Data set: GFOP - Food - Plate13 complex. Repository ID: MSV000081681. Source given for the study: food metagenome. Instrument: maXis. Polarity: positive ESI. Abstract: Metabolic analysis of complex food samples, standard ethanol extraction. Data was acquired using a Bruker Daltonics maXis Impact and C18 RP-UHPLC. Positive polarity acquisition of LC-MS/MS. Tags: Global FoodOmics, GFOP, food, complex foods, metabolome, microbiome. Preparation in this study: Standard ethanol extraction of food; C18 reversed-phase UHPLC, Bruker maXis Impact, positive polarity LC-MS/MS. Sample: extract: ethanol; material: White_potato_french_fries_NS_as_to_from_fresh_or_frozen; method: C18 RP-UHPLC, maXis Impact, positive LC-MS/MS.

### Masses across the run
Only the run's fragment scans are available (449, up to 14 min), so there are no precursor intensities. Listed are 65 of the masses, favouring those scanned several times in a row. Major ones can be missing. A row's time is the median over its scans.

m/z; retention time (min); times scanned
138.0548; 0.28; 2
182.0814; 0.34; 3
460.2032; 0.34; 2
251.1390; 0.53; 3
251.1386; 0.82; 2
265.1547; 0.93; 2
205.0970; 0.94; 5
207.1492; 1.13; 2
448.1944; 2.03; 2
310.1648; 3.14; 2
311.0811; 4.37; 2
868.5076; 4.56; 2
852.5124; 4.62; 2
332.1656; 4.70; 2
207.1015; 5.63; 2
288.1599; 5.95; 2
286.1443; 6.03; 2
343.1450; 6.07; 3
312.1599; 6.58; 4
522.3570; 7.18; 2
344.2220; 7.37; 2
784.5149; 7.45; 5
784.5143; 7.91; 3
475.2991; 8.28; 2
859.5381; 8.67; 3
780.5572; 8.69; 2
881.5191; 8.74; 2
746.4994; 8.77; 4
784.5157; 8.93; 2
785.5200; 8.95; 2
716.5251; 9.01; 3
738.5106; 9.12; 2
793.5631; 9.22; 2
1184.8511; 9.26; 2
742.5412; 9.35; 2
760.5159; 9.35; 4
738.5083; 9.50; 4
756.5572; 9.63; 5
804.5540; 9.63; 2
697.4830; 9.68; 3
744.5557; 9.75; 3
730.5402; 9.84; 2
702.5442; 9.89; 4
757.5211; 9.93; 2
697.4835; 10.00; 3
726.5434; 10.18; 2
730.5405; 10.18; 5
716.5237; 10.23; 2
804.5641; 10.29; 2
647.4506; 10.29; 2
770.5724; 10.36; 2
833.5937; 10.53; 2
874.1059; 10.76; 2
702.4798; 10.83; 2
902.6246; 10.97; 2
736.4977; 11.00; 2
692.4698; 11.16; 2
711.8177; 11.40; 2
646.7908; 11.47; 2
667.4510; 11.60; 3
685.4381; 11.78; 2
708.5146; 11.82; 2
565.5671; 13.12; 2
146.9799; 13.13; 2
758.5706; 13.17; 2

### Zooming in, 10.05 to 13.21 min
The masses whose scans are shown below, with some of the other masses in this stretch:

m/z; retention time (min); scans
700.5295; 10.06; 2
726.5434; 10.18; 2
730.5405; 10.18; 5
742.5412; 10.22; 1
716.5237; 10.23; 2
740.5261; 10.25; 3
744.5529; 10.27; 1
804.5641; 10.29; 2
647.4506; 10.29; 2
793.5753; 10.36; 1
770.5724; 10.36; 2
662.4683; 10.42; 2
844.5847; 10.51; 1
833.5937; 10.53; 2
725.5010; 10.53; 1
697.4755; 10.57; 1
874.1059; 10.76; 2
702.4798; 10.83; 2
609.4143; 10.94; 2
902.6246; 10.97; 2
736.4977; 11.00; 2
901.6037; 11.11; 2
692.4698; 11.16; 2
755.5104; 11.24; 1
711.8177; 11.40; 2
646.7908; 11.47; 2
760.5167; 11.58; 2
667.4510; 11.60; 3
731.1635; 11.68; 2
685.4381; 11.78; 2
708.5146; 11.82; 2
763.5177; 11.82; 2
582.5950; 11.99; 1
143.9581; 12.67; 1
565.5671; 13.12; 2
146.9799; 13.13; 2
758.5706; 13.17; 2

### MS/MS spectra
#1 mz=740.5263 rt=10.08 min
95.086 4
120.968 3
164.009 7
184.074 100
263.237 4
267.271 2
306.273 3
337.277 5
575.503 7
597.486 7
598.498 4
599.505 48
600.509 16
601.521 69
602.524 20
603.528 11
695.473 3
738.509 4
Composition C41H75NO8P+; not identified further. (p = 1.00).
Annotated peaks: 184.074 C5H15NO4P+; 575.503 C37H67O4+ (loss of C4H8NO4P); 599.505 C39H67O4+ (loss of C2H8NO4P); 601.521 C39H69O4+ (loss of C2H6NO4P)

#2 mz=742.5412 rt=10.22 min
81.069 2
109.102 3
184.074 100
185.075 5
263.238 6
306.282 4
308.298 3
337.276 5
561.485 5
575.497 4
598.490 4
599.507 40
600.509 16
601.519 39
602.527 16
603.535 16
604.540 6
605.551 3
Composition C41H77NO8P+; not identified further. (p = 0.99).
Annotated peaks: 184.074 C5H15NO4P+; 263.238 C18H31O+; 337.276 C21H37O3+; 561.485 C36H65O4+ (loss of C5H12NO4P); 599.507 C39H67O4+; 601.519 C39H69O4+ (loss of C2H8NO4P); 602.527 C35H73NO4P+ (loss of C6H4O4); 603.535 C39H71O4+ (loss of C2H6NO4P)

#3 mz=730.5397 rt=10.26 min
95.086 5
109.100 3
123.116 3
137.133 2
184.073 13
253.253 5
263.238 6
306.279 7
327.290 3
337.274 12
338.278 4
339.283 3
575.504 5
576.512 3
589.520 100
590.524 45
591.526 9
Composition C40H77NO8P+; not identified further. (p = 0.99).
Annotated peaks: 95.086 C7H11+; 184.073 C5H15NO4P+; 253.253 C17H33O+; 263.238 C18H31O+; 306.279 C20H36NO+; 337.274 C21H37O3+; 575.504 C37H67O4+ (loss of C3H10NO4P); 589.520 C38H69O4+ (loss of C2H8NO4P)

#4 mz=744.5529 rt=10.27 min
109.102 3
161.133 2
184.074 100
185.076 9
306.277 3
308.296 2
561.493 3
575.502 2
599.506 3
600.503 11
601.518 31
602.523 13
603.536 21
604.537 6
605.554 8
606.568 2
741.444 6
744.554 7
Composition C41H79NO8P+; not identified further. (p = 0.99). Likely class: Glycerophospholipids.
Annotated peaks: 184.074 C5H15NO4P+; 600.503 C38H66NO4+; 601.518 C39H69O4+; 603.536 C39H71O4+ (loss of C2H8NO4P); 605.554 C39H73O4+ (loss of C2H6NO4P); 744.554 C41H79NO8P+ (precursor)

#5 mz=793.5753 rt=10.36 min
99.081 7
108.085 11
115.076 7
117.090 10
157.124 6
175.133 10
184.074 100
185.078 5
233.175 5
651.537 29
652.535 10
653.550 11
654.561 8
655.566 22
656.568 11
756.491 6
Fragments with one fitting formula: 157.124 C9H17O2+, 115.076 C6H11O2+, 99.081 C6H11O+.

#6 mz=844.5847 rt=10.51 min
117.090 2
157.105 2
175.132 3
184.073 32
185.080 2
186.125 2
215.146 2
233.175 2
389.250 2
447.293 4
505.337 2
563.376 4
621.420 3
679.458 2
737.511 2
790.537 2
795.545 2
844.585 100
Precursor ion composition C49H83NO8P+; no structure assigned.
Annotated peaks: 184.073 C5H15NO4P+; 233.175 C12H25O4+; 389.250 C27H33O2+; 563.376 C36H51O5+; 737.511 C42H74O8P+ (loss of C7H9N); 790.537 C45H77NO8P+ (loss of C4H6); 844.585 C49H83NO8P+ (precursor)

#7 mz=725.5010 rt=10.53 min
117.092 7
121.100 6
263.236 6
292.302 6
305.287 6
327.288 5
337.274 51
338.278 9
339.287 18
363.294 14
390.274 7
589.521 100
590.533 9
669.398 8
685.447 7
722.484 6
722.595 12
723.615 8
Fragments with one fitting formula: 117.092 C6H13O2+.

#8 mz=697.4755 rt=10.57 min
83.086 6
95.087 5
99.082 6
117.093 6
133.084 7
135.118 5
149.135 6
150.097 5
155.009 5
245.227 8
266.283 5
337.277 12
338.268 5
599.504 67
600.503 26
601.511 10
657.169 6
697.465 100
Fragments with one fitting formula: 99.082 C6H11O+, 83.086 C6H11+.

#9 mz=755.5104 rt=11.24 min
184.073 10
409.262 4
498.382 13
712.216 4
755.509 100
Ion formula probably C42H73N2NaO6P+. (p = 0.68)

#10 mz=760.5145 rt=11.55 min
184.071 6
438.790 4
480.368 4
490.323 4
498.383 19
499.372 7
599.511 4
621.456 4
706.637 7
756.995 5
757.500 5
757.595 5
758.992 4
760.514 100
Ion C40H75NO10P+, likely [M+H]+ of C40H74NO10P; structure open.

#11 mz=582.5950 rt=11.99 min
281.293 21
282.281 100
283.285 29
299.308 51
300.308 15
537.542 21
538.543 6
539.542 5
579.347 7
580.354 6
Likely N-[2-(hexadecanoylamino)ethyl]octadecanamide, CCCCCCCCCCCCCCCCCC(=O)NCCNC(=O)CCCCCCCCCCCCCCC or a close isomer (C36H72N2O2, [M+NH4]+). (p = 0.71).
Annotated peaks: 282.281 C18H36NO+; 299.308 C18H39N2O+

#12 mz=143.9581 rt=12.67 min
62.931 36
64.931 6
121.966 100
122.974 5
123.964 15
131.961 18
Reads as inorganic or metal-containing ion. (p = 0.80)

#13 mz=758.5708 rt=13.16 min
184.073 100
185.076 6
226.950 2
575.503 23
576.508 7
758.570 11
phosphatidylcholine; PC 34:2; C42H80NO8P; [M+H]+. Sum composition; the individual chains are not resolved.
Annotated peaks: 184.073 C5H15NO4P+; 575.503 C37H67O4+ (loss of C5H14NO4P); 758.570 C42H81NO8P+ (precursor)

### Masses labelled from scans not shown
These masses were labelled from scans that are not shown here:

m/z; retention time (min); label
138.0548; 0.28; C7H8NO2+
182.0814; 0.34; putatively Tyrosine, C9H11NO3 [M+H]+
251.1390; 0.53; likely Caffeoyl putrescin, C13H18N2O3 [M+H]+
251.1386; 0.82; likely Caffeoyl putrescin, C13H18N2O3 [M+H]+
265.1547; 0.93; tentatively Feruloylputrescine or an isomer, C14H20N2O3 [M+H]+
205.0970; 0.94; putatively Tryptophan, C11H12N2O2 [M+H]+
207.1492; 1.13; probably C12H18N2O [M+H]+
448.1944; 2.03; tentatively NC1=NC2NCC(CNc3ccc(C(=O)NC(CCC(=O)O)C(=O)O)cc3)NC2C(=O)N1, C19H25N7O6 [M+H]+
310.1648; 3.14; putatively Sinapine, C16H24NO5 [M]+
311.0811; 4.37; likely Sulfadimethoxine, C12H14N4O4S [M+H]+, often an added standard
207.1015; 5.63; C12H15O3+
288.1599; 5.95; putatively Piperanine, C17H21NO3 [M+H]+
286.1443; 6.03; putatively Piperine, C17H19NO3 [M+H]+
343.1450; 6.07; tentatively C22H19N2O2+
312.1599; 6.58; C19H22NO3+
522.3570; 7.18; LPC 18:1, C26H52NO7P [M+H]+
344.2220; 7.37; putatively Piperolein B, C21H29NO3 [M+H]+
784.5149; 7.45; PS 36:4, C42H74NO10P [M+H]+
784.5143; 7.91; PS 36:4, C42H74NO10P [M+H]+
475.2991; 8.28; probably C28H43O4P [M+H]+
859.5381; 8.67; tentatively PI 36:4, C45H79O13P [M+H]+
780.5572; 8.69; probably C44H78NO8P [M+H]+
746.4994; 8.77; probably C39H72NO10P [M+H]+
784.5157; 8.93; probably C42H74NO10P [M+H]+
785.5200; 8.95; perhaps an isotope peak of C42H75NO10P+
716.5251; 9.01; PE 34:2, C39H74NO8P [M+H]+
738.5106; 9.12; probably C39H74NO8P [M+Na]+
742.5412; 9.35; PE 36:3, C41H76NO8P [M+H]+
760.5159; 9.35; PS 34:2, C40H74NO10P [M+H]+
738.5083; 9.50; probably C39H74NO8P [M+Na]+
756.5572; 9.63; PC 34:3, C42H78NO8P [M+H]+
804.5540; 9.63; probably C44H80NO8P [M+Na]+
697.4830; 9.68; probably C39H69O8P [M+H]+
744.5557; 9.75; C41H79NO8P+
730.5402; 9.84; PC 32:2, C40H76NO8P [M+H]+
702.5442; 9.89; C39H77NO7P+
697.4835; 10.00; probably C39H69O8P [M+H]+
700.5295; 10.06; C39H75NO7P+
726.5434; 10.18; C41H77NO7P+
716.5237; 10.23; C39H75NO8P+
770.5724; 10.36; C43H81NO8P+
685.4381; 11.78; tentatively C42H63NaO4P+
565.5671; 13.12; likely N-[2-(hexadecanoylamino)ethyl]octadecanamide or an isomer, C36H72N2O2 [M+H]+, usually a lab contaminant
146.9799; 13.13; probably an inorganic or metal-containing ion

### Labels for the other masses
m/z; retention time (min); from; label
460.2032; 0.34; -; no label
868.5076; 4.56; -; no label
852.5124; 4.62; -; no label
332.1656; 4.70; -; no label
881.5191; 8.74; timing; probably [M+Na]+ of the molecule that gives 859.5381 (tentatively PI 36:4)
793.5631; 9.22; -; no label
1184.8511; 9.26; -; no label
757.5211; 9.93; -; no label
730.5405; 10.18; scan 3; C40H77NO8P+
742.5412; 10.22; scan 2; C41H77NO8P+
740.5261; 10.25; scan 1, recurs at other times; C41H75NO8P+ (perhaps background, or a peak's tail)
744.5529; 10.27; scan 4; C41H79NO8P+
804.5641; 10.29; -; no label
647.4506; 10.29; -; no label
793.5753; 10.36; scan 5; no label
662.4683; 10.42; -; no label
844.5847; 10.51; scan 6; C49H83NO8P+
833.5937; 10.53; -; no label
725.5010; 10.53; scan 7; no label
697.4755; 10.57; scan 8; no label
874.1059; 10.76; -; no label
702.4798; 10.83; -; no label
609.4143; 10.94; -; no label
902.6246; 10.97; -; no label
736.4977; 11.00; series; likely an ethoxylated polymer, in a series 44.026 Da apart in neutral mass
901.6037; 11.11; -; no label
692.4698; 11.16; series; likely an ethoxylated polymer, in a series 44.026 Da apart in neutral mass
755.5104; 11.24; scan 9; tentatively C42H73N2NaO6P+
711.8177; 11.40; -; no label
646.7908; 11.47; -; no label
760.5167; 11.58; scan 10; probably C40H74NO10P [M+H]+
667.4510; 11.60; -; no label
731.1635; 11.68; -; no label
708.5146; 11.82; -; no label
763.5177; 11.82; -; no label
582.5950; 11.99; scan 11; likely N-[2-(hexadecanoylamino)ethyl]octadecanamide or an isomer, C36H72N2O2 [M+NH4]+, usually a lab contaminant
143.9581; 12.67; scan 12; probably an inorganic or metal-containing ion
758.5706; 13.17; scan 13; PC 34:2, C42H80NO8P [M+H]+

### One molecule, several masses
- At 8.67 min, 2 masses probably come from one molecule, tentatively PI 36:4 (C45H79O13P): 859.5381 [M+H]+ and 881.5191 [M+Na]+.